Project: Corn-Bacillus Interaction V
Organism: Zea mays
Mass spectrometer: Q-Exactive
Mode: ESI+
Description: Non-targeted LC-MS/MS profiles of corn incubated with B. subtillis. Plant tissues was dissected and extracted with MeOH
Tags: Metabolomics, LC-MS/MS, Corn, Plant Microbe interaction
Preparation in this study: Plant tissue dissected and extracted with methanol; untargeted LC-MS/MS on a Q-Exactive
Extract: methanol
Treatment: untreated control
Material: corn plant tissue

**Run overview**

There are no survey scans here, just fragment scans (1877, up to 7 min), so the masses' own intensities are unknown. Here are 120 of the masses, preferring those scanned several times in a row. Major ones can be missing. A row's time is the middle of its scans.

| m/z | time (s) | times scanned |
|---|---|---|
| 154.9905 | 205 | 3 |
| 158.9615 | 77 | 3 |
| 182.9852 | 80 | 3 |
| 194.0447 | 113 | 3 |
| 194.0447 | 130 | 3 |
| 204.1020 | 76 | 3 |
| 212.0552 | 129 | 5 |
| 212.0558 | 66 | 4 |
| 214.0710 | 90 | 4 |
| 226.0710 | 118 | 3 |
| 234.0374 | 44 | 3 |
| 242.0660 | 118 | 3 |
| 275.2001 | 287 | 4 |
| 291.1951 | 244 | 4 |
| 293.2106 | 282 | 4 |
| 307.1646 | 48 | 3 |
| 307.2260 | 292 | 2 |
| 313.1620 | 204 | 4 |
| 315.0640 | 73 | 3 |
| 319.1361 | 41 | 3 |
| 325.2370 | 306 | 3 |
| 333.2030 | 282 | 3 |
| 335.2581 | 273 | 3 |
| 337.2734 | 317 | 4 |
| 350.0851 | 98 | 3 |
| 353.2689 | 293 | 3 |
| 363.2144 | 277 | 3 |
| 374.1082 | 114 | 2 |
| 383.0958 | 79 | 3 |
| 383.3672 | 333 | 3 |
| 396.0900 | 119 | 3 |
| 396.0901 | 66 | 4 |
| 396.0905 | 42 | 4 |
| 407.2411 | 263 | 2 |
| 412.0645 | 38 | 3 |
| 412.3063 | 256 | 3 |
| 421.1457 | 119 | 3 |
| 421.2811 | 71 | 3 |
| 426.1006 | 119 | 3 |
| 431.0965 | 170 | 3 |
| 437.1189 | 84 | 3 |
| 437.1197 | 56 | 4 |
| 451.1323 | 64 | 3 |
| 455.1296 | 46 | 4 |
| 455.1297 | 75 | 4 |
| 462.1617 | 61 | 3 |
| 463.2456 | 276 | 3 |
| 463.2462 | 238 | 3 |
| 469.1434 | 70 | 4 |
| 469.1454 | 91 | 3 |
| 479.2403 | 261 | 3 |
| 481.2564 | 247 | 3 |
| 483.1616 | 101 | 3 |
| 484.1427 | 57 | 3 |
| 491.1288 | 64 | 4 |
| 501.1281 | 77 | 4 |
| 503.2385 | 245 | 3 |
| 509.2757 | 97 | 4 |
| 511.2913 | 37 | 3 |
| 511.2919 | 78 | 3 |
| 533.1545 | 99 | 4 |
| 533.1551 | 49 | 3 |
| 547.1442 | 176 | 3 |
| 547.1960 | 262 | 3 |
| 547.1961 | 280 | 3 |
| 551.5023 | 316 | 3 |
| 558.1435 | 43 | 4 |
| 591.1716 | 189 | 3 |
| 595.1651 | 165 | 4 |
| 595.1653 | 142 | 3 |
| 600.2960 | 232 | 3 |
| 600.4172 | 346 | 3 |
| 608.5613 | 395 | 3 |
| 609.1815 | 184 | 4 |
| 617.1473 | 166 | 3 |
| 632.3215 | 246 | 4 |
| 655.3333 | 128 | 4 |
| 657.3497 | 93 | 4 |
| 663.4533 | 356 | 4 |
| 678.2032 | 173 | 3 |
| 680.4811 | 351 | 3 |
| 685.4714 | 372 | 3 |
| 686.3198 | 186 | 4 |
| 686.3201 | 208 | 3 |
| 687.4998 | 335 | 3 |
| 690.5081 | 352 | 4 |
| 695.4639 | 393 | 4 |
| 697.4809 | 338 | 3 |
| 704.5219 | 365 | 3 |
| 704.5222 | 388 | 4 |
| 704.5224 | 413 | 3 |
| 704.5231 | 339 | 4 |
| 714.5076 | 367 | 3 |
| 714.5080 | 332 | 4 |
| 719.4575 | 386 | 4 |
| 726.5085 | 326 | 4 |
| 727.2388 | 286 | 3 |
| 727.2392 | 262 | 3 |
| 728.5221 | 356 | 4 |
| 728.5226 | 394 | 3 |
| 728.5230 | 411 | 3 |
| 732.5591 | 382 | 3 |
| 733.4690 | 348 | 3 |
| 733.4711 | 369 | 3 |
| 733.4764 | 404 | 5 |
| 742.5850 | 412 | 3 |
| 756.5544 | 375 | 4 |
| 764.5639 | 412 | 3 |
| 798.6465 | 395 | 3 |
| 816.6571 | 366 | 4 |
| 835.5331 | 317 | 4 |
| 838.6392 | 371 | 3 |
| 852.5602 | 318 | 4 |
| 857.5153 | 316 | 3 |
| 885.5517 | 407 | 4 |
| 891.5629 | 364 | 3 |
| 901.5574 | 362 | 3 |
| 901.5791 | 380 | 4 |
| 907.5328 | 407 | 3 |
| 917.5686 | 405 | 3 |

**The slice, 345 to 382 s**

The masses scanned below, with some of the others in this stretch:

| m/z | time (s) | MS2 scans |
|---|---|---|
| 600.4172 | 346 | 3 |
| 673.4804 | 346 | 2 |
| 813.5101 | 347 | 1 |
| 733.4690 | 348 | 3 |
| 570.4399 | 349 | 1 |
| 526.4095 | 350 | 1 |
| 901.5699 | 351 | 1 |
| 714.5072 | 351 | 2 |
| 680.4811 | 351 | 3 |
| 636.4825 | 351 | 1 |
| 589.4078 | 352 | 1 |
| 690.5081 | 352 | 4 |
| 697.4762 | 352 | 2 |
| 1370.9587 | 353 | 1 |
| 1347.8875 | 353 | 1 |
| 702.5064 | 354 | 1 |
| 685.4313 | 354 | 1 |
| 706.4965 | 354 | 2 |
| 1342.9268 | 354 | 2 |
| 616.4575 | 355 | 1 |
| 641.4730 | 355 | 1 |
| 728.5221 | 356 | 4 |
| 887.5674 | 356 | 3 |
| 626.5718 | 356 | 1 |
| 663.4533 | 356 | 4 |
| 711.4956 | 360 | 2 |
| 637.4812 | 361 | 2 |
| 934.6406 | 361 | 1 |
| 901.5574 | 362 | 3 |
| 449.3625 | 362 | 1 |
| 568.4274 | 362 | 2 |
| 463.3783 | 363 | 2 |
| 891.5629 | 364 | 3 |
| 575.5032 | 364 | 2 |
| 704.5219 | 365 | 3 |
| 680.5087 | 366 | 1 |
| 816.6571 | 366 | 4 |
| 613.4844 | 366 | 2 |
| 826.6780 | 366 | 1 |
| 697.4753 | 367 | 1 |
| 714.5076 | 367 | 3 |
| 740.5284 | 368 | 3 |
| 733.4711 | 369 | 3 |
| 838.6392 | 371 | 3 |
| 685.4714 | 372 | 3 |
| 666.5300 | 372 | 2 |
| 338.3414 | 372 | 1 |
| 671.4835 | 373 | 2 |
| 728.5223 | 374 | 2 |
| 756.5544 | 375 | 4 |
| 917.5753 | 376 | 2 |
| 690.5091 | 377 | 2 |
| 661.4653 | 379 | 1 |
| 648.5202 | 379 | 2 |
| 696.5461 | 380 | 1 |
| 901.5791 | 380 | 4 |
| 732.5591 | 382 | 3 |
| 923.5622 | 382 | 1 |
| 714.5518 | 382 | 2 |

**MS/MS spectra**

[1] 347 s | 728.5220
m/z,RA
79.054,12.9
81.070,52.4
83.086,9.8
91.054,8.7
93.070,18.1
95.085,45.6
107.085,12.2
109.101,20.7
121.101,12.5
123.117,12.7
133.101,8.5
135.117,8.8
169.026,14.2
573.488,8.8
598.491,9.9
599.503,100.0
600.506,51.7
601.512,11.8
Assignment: Likely CCCCCC=CCC=CCCCCCCCC(=O)OCC(COP(=O)(O)OC)OC(=O)CCCCCCCC=CCC=CCCCCC or a close isomer (C40H71O8P, [M+NH4]+).
Annotated peaks: 79.054 C6H7+; 81.070 C6H9+; 83.086 C6H11+; 91.054 C7H7+; 93.070 C7H9+; 95.085 C7H11+; 107.085 C8H11+; 109.101 C8H13+; 121.101 C9H13+; 123.117 C9H15+; 133.101 C10H13+; 135.117 C10H15+; 169.026 C4H10O5P+; 573.488 C37H65O4+; 599.503 C39H67O4+

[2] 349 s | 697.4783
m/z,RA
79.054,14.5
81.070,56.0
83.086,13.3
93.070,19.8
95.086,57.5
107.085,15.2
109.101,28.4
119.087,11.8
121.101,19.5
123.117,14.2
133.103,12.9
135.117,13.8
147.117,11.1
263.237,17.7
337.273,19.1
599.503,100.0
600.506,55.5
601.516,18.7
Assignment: A weak lead: PA 36:4, C39H69O8P, [M+H]+.
Annotated peaks: 79.054 C6H7+; 81.070 C6H9+; 83.086 C6H11+; 93.070 C7H9+; 95.086 C7H11+; 107.085 C8H11+; 109.101 C8H13+; 121.101 C9H13+; 123.117 C9H15+; 135.117 C10H15+; 147.117 C11H15+; 263.237 C18H31O+; 337.273 C21H37O3+; 599.503 C39H67O4+; 601.516 C39H69O4+

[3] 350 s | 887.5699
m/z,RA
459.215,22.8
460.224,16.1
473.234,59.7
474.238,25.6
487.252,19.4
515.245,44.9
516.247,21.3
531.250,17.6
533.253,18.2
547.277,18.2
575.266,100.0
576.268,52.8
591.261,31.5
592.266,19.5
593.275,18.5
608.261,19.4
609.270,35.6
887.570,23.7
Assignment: Ion formula probably C55H75N4O6+.
Annotated peaks: 459.215 C29H31O5+; 460.224 C27H30N3O4+; 487.252 C34H33NO2+•; 533.253 C33H33N4O3+; 547.277 C32H39N2O6+; 575.266 C35H35N4O4+; 591.261 C35H35N4O5+; 592.266 C35H36N4O5+•; 593.275 C35H37N4O5+; 608.261 C35H36N4O6+•; 609.270 C35H37N4O6+; 887.570 C55H75N4O6+ (precursor)

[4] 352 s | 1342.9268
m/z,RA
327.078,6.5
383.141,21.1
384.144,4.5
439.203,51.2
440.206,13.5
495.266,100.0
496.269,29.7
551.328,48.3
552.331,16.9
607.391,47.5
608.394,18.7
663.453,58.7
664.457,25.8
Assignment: The ion is C84H130NO8P2+. Another ion of the same compound would help confirm this. Some main peaks are unassigned, so the spectrum may be mixed.

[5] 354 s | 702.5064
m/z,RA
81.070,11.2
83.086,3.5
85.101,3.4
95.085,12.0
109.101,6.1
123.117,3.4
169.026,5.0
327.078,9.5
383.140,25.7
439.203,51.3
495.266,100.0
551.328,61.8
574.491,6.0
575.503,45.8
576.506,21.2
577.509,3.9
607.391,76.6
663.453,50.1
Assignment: Ion formula probably C38H73NO8P+. Some main peaks are unassigned, so the spectrum may be mixed.

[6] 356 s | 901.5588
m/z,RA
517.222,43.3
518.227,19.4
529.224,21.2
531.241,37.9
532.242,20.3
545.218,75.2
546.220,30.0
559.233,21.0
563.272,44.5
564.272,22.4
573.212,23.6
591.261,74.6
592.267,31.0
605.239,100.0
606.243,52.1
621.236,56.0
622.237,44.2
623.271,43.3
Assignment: Ion formula probably C44H87O14P2+. Another ion of the same compound would help confirm this. Some main peaks are unassigned, so the spectrum may be mixed.

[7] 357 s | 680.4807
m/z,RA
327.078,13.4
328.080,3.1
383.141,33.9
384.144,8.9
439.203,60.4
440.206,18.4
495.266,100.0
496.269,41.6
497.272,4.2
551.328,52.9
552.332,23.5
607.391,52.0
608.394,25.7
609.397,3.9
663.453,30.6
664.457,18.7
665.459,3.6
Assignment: Likely Tris(2,4-di-tert-butylphenyl)phosphate, CC(C)(C)c1ccc(OP(=O)(Oc2ccc(C(C)(C)C)cc2C(C)(C)C)Oc2ccc(C(C)(C)C)cc2C(C)(C)C)c(C(C)(C)C)c1 (C42H63O4P, [M+NH4]+).
Annotated peaks: 327.078 C18H16O4P+; 383.141 C22H24O4P+; 439.203 C26H32O4P+; 495.266 C30H40O4P+; 551.328 C34H48O4P+; 607.391 C38H56O4P+; 663.453 C42H64O4P+
Candidates for C42H63O4P [M+NH4]+, with the chance of each: Tris(2,4-di-tert-butylphenyl)phosphate, CC(C)(C)c1ccc(OP(=O)(Oc2ccc(C(C)(C)C)cc2C(C)(C)C)Oc2ccc(C(C)(C)C)cc2C(C)(C)C)c(C(C)(C)C)c1, p=0.86; not listed, p=0.14

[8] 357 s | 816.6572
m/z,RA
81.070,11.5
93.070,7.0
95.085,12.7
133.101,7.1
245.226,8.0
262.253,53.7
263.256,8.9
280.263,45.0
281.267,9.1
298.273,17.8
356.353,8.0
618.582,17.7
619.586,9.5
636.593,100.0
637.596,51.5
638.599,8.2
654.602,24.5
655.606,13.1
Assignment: C46H90NO10+; most likely C46H89NO10 as [M+H]+. No structure assigned.
Annotated peaks: 81.070 C6H9+; 93.070 C7H9+; 95.085 C7H11+; 133.101 C10H13+; 245.226 C18H29+; 262.253 C18H32N+; 280.263 C18H34NO+; 298.273 C18H36NO2+; 356.353 C22H46NO2+; 618.582 C40H76NO3+; 636.593 C40H78NO4+; 654.602 C40H80NO5+

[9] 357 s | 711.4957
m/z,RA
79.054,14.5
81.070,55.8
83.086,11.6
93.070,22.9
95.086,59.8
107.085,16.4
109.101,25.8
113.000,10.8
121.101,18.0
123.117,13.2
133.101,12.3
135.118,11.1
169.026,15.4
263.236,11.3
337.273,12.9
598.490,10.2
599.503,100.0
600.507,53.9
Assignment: Elutes with scan 1, and together they fit one molecule, C40H71O8P, as [M+NH4]+ there and [M+H]+ here. [M+H]+ of C40H71O8P; a weak lead is CCCCCC=CCC=CCCCCCCCC(=O)OCC(COP(=O)(O)OC)OC(=O)CCCCCCCC=CCC=CCCCCC or something close to it. Class: Glycerophospholipids.
Annotated peaks: 79.054 C6H7+; 81.070 C6H9+; 83.086 C6H11+; 93.070 C7H9+; 95.086 C7H11+; 107.085 C8H11+; 109.101 C8H13+; 113.000 CH6O4P+; 121.101 C9H13+; 123.117 C9H15+; 133.101 C10H13+; 169.026 C4H10O5P+; 263.236 C18H31O+; 337.273 C21H37O3+; 599.503 C39H67O4+

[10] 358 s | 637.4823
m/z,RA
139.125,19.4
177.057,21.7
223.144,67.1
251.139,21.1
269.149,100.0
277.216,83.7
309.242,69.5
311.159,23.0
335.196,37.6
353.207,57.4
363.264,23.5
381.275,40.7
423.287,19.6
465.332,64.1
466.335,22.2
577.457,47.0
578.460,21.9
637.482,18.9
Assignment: No annotation.

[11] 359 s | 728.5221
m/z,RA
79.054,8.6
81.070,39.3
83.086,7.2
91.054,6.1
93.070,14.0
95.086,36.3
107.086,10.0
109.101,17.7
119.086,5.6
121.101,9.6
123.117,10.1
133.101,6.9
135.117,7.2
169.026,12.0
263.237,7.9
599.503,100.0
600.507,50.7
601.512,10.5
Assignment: Likely CCCCCC=CCC=CCCCCCCCC(=O)OCC(COP(=O)(O)OC)OC(=O)CCCCCCCC=CCC=CCCCCC or a close isomer (C40H71O8P, [M+NH4]+).
Annotated peaks: 79.054 C6H7+; 81.070 C6H9+; 83.086 C6H11+; 91.054 C7H7+; 93.070 C7H9+; 95.086 C7H11+; 107.086 C8H11+; 109.101 C8H13+; 119.086 C9H11+; 121.101 C9H13+; 123.117 C9H15+; 133.101 C10H13+; 135.117 C10H15+; 169.026 C4H10O5P+; 263.237 C18H31O+; 599.503 C39H67O4+

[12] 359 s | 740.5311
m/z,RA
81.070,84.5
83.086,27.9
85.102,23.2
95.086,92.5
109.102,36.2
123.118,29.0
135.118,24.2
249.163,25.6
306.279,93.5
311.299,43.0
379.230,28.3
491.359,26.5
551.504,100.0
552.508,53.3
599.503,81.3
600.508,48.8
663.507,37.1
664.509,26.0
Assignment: Small ions: 95.086 C7H11+, 83.086 C6H11+, 81.070 C6H9+.

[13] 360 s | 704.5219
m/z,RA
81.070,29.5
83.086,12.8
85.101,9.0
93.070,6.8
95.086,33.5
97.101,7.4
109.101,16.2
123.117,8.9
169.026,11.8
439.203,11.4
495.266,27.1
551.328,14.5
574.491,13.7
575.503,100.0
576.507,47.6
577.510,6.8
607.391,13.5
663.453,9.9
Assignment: C38H75NO8P+; most likely C38H71O8P as [M+NH4]+. No structure assigned. Class: Glycerophospholipids.
Annotated peaks: 81.070 C6H9+; 83.086 C6H11+; 85.101 C6H13+; 93.070 C7H9+; 95.086 C7H11+; 97.101 C7H13+; 109.101 C8H13+; 123.117 C9H15+; 169.026 C4H10O5P+; 575.503 C37H67O4+

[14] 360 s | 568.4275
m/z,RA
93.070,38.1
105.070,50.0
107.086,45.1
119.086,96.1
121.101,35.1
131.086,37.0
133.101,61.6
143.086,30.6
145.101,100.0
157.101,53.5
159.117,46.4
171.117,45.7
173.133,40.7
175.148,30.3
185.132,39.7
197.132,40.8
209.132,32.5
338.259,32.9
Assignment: Ranked ion formulas (unconfirmed): C36H59NO2P+, score 0.13. Small ions: 173.133 C13H17+, 171.117 C13H15+, 159.117 C12H15+, 157.101 C12H13+, 145.101 C11H13+, 143.086 C11H11+, 133.101 C10H13+, 131.086 C10H11+, 121.101 C9H13+, 119.086 C9H11+, 107.086 C8H11+, 105.070 C8H9+, 93.070 C7H9+.

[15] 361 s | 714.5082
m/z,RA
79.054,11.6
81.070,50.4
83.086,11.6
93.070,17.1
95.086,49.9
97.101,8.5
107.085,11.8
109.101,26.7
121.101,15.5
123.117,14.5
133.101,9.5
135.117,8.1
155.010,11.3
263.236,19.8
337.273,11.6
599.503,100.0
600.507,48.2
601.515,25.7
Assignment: Ion formula probably C39H73NO8P+.
Annotated peaks: 79.054 C6H7+; 81.070 C6H9+; 83.086 C6H11+; 93.070 C7H9+; 95.086 C7H11+; 97.101 C7H13+; 107.085 C8H11+; 109.101 C8H13+; 121.101 C9H13+; 123.117 C9H15+; 133.101 C10H13+; 135.117 C10H15+; 155.010 C3H8O5P+; 263.236 C18H31O+; 337.273 C21H37O3+

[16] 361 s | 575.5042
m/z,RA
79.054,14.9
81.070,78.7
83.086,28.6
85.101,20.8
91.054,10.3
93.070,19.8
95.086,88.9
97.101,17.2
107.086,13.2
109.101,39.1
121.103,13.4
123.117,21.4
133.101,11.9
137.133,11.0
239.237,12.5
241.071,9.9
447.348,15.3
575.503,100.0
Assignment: Ranked ion formulas (unconfirmed): C37H67O4+, score 0.70. Assuming C37H67O4+: peaks explained: 447.348 C28H47O4+, 239.237 C16H31O+, 137.133 C10H17+, 133.101 C10H13+, 123.117 C9H15+, 109.101 C8H13+, 107.086 C8H11+, 97.101 C7H13+, 95.086 C7H11+, 93.070 C7H9+, 91.054 C7H7+, 85.101 C6H13+, 83.086 C6H11+, 81.070 C6H9+, 79.054 C6H7+.

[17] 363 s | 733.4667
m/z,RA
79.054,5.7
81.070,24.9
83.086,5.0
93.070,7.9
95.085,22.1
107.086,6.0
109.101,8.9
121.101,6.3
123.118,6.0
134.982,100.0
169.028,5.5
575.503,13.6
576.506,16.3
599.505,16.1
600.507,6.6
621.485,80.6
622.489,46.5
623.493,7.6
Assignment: Small ions: 121.101 C9H13+, 109.101 C8H13+, 107.086 C8H11+, 95.085 C7H11+, 93.070 C7H9+, 83.086 C6H11+, 81.070 C6H9+, 79.054 C6H7+.

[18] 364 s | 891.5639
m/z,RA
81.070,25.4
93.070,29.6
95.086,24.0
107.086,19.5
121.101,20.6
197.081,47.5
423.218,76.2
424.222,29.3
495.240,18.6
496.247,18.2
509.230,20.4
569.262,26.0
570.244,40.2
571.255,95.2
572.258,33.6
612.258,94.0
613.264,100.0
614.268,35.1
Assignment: Small ions: 121.101 C9H13+, 107.086 C8H11+, 95.086 C7H11+, 93.070 C7H9+, 81.070 C6H9+.

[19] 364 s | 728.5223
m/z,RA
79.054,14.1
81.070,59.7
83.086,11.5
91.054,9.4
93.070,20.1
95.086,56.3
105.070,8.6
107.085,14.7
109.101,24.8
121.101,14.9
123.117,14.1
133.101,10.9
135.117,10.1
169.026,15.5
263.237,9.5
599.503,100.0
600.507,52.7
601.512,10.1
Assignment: Ion formula probably C40H75NO8P+.
Annotated peaks: 79.054 C6H7+; 81.070 C6H9+; 83.086 C6H11+; 91.054 C7H7+; 93.070 C7H9+; 95.086 C7H11+; 105.070 C8H9+; 107.085 C8H11+; 109.101 C8H13+; 121.101 C9H13+; 123.117 C9H15+; 133.101 C10H13+; 135.117 C10H15+; 169.026 C4H10O5P+; 263.237 C18H31O+; 599.503 C39H67O4+

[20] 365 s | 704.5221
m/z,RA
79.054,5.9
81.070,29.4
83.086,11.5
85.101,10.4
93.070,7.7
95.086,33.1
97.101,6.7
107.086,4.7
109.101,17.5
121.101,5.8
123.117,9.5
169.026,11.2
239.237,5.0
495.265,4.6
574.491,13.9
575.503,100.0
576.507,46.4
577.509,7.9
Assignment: [M+NH4]+ of C38H71O8P; a weak lead is CCCCC=CCC=CCCCCCCCC(=O)OC(COC(=O)CCCCCCCCCCCCCCCC)COP(=O)(O)OC or something close to it. Class: Glycerophospholipids.
Annotated peaks: 79.054 C6H7+; 81.070 C6H9+; 83.086 C6H11+; 85.101 C6H13+; 93.070 C7H9+; 95.086 C7H11+; 97.101 C7H13+; 107.086 C8H11+; 109.101 C8H13+; 121.101 C9H13+; 123.117 C9H15+; 169.026 C4H10O5P+; 239.237 C16H31O+; 575.503 C37H67O4+

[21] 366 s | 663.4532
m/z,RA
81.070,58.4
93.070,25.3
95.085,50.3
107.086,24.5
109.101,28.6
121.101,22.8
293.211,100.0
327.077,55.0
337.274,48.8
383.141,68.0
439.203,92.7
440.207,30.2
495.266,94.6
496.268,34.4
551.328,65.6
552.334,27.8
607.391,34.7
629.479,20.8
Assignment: The ion is C42H64O4P+.
Annotated peaks: 81.070 C6H9+; 93.070 C7H9+; 95.085 C7H11+; 107.086 C8H11+; 109.101 C8H13+; 121.101 C9H13+; 327.077 C18H16O4P+; 383.141 C22H24O4P+; 439.203 C26H32O4P+; 495.266 C30H40O4P+; 551.328 C34H48O4P+; 607.391 C38H56O4P+

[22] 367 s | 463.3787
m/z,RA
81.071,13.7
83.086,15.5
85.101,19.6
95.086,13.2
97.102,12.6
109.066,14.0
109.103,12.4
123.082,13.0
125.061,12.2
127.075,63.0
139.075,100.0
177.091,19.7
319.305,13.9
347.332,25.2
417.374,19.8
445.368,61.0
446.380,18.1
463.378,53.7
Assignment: C29H51O4+; most likely C29H50O4 as [M+H]+. No structure assigned.
Annotated peaks: 81.071 C6H9+; 83.086 C6H11+; 85.101 C6H13+; 95.086 C7H11+; 127.075 C7H11O2+; 139.075 C8H11O2+; 177.091 C11H13O2+; 347.332 C24H43O+; 417.374 C28H49O2+; 445.368 C29H49O3+; 463.378 C29H51O4+ (precursor)
Candidates for C29H50O4 [M+H]+, with the chance of each: Alpha-Tocospiro A, CC(=O)C1(O)C(C)=C(C)C(=O)C12CCC(C)(CCCC(C)CCCC(C)CCCC(C)C)O2, p=0.15; CC(=O)C12OC(C)(CCCC(C)CCCC(C)CCCC(C)C)CCC1(O)C(=O)C(C)=C2C, p=0.09; CC1=C(CCC(C)(O)CCCC(C)CCCC(C)CCCC(C)C)C(=O)C2(C)OC2(C)C1=O, p=0.05; CC1=C(C)C(=O)C2(C)OC(C)(CCCC(C)CCCC(C)CCCC(C)C)CCC2(O)C1=O, p=0.04; CC1=C(C)C(=O)C2(CCC(C)(O)CCCC(C)CCCC(C)CCCC(C)C)OC2(C)C1=O, p=0.04; not listed, p=0.63

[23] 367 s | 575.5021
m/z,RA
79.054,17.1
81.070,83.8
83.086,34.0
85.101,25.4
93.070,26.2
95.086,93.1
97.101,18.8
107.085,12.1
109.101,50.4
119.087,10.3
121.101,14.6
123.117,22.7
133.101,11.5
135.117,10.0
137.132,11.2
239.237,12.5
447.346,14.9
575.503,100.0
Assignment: Ranked ion formulas (unconfirmed): C37H67O4+, score 0.80. Assuming C37H67O4+: fragments: 447.346 C28H47O4+, 239.237 C16H31O+, 137.132 C10H17+, 135.117 C10H15+, 133.101 C10H13+, 123.117 C9H15+, 121.101 C9H13+, 109.101 C8H13+, 107.085 C8H11+, 97.101 C7H13+, 95.086 C7H11+, 93.070 C7H9+, 85.101 C6H13+, 83.086 C6H11+, 81.070 C6H9+, 79.054 C6H7+.

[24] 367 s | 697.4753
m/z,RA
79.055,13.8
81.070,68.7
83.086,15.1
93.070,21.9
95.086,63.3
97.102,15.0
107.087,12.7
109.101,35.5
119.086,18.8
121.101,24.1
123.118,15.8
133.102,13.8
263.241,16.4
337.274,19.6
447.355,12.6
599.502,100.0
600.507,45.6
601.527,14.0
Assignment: A weak lead: PA 36:4, C39H69O8P, [M+H]+.
Annotated peaks: 79.055 C6H7+; 81.070 C6H9+; 83.086 C6H11+; 93.070 C7H9+; 95.086 C7H11+; 97.102 C7H13+; 107.087 C8H11+; 109.101 C8H13+; 119.086 C9H11+; 121.101 C9H13+; 337.274 C21H37O3+; 599.502 C39H67O4+

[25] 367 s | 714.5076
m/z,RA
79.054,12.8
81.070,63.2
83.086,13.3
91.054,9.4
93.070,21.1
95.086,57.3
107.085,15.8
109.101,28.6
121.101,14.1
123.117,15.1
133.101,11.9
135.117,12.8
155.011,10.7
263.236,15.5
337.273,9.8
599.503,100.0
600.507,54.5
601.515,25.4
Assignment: Ion formula probably C39H73NO8P+.
Annotated peaks: 79.054 C6H7+; 81.070 C6H9+; 83.086 C6H11+; 91.054 C7H7+; 93.070 C7H9+; 95.086 C7H11+; 107.085 C8H11+; 109.101 C8H13+; 121.101 C9H13+; 123.117 C9H15+; 133.101 C10H13+; 135.117 C10H15+; 155.011 C3H8O5P+; 263.236 C18H31O+; 337.273 C21H37O3+

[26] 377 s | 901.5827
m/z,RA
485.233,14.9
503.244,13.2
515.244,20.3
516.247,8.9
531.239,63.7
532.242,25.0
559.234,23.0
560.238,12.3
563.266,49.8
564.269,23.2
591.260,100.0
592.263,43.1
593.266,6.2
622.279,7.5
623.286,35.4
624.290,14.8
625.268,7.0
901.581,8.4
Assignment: C56H77N4O6+; most likely C56H76N4O6 as [M+H]+. No structure assigned.
Annotated peaks: 531.239 C33H31N4O3+; 559.234 C34H31N4O4+; 563.266 C34H35N4O4+; 591.260 C35H35N4O5+; 623.286 C36H39N4O6+; 901.581 C56H77N4O6+ (precursor)
Candidates for C56H76N4O6 [M+H]+, with the chance of each: C=CC1=C(C)C2=NC1=CC1=NC(=CC3=C(C)C4=C(O)C(OC)(C(=O)OC)C(=C5NC(=C2)C(C)C5CCC(=O)OCC=C(C)CCCC(C)CCCC(C)CCCC(C)C)C4=N3)C(CC)=C1C, p=0.19; not listed, p=0.81

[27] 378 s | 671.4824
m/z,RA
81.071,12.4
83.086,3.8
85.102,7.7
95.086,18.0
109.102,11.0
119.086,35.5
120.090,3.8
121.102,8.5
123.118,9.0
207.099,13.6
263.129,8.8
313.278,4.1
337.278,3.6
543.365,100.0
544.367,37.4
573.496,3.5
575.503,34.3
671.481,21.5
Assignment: Ion formula probably C39H68NaO7+.
Annotated peaks: 81.071 C6H9+; 85.102 C6H13+; 95.086 C7H11+; 119.086 C9H11+; 207.099 C10H16NaO3+; 543.365 C31H52NaO6+; 671.481 C39H68NaO7+ (precursor)

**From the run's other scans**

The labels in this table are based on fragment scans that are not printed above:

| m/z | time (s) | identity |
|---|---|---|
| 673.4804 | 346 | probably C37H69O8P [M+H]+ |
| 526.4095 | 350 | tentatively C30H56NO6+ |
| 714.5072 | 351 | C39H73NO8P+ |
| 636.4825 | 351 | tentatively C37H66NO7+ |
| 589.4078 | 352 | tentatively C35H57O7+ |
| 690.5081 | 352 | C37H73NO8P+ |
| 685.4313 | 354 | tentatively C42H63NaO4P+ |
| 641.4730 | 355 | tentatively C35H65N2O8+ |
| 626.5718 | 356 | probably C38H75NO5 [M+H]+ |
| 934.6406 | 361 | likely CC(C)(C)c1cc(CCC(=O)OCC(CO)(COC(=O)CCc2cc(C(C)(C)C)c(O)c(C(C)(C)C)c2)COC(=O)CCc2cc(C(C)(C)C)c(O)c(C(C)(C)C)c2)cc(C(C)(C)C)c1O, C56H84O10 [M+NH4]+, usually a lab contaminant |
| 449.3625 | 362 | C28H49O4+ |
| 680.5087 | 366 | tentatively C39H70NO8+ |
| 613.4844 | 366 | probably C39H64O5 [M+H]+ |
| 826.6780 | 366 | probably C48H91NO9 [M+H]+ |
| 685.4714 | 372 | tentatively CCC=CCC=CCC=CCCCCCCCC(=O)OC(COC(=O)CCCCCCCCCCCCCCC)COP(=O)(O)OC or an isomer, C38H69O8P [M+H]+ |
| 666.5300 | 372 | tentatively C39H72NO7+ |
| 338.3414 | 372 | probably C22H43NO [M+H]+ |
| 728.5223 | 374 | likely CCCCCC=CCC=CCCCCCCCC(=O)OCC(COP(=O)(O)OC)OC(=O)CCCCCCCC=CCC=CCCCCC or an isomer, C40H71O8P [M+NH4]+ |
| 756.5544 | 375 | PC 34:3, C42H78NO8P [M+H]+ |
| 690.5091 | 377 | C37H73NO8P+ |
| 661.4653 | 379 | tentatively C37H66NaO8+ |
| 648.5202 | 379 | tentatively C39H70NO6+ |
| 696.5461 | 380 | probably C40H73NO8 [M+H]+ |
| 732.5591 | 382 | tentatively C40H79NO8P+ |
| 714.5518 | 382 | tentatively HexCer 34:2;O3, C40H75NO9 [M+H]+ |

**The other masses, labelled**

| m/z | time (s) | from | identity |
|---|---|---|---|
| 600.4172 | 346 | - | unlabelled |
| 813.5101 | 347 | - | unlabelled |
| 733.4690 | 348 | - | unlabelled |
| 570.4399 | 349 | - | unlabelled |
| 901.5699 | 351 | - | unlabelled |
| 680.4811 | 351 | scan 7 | likely Tris(2,4-di-tert-butylphenyl)phosphate, C42H63O4P [M+NH4]+, usually a lab contaminant |
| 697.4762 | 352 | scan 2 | tentatively PA 36:4, C39H69O8P [M+H]+ |
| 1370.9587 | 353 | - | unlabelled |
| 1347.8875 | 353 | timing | probably [2M+Na]+ of the molecule that gives 680.4811 (likely Tris(2,4-di-tert-butylphenyl)phosphate), usually a lab contaminant |
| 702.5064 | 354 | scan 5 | tentatively C38H73NO8P+ (the spectrum may be mixed) |
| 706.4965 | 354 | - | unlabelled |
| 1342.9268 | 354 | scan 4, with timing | probably [2M+NH4]+ of the molecule that gives 680.4811 (likely Tris(2,4-di-tert-butylphenyl)phosphate), usually a lab contaminant |
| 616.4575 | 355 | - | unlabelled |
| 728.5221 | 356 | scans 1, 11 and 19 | likely CCCCCC=CCC=CCCCCCCCC(=O)OCC(COP(=O)(O)OC)OC(=O)CCCCCCCC=CCC=CCCCCC or an isomer, C40H71O8P [M+NH4]+ |
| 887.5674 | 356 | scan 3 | tentatively C55H75N4O6+ |
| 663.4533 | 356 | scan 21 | C42H64O4P+ |
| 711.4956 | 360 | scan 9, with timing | probably [M+H]+ of the molecule that gives 728.5221 (C40H71O8P) |
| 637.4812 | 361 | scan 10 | unlabelled |
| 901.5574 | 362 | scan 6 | tentatively C44H87O14P2+ (the spectrum may be mixed) |
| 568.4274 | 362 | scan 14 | unlabelled |
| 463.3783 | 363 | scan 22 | probably C29H50O4 [M+H]+ |
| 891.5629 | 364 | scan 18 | unlabelled |
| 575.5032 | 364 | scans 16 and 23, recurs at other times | unlabelled (perhaps background, or a peak's tail) |
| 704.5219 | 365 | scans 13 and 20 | tentatively CCCCC=CCC=CCCCCCCCC(=O)OC(COC(=O)CCCCCCCCCCCCCCCC)COP(=O)(O)OC or an isomer, C38H71O8P [M+NH4]+ |
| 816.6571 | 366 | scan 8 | probably C46H89NO10 [M+H]+ |
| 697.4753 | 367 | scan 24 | tentatively PA 36:4, C39H69O8P [M+H]+ |
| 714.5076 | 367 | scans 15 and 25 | tentatively C39H73NO8P+ |
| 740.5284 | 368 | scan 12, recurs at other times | unlabelled (perhaps background, or a peak's tail) |
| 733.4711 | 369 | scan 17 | unlabelled |
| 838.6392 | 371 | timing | probably [M+Na]+ of the molecule that gives 816.6571 (C46H89NO10) |
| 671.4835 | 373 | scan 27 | tentatively C39H68NaO7+ |
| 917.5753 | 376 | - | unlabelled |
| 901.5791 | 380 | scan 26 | probably C56H76N4O6 [M+H]+ |
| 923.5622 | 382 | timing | probably [M+Na]+ of the molecule that gives 901.5791 (C56H76N4O6) |

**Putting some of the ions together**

- At 351 s, 3 masses probably come from one molecule, likely Tris(2,4-di-tert-butylphenyl)phosphate (C42H63O4P), usually a lab contaminant: 680.4811 [M+NH4]+, 1347.8875 [2M+Na]+ and 1342.9268 [2M+NH4]+.
- At 356 s, 2 masses probably come from one molecule, likely CCCCCC=CCC=CCCCCCCCC(=O)OCC(COP(=O)(O)OC)OC(=O)CCCCCCCC=CCC=CCCCCC or an isomer (C40H71O8P): 728.5221 [M+NH4]+ and 711.4956 [M+H]+.
- At 366 s, 2 masses probably come from one molecule, C46H89NO10: 816.6571 [M+H]+ and 838.6392 [M+Na]+.
- At 380 s, 2 masses probably come from one molecule, C56H76N4O6: 901.5791 [M+H]+ and 923.5622 [M+Na]+.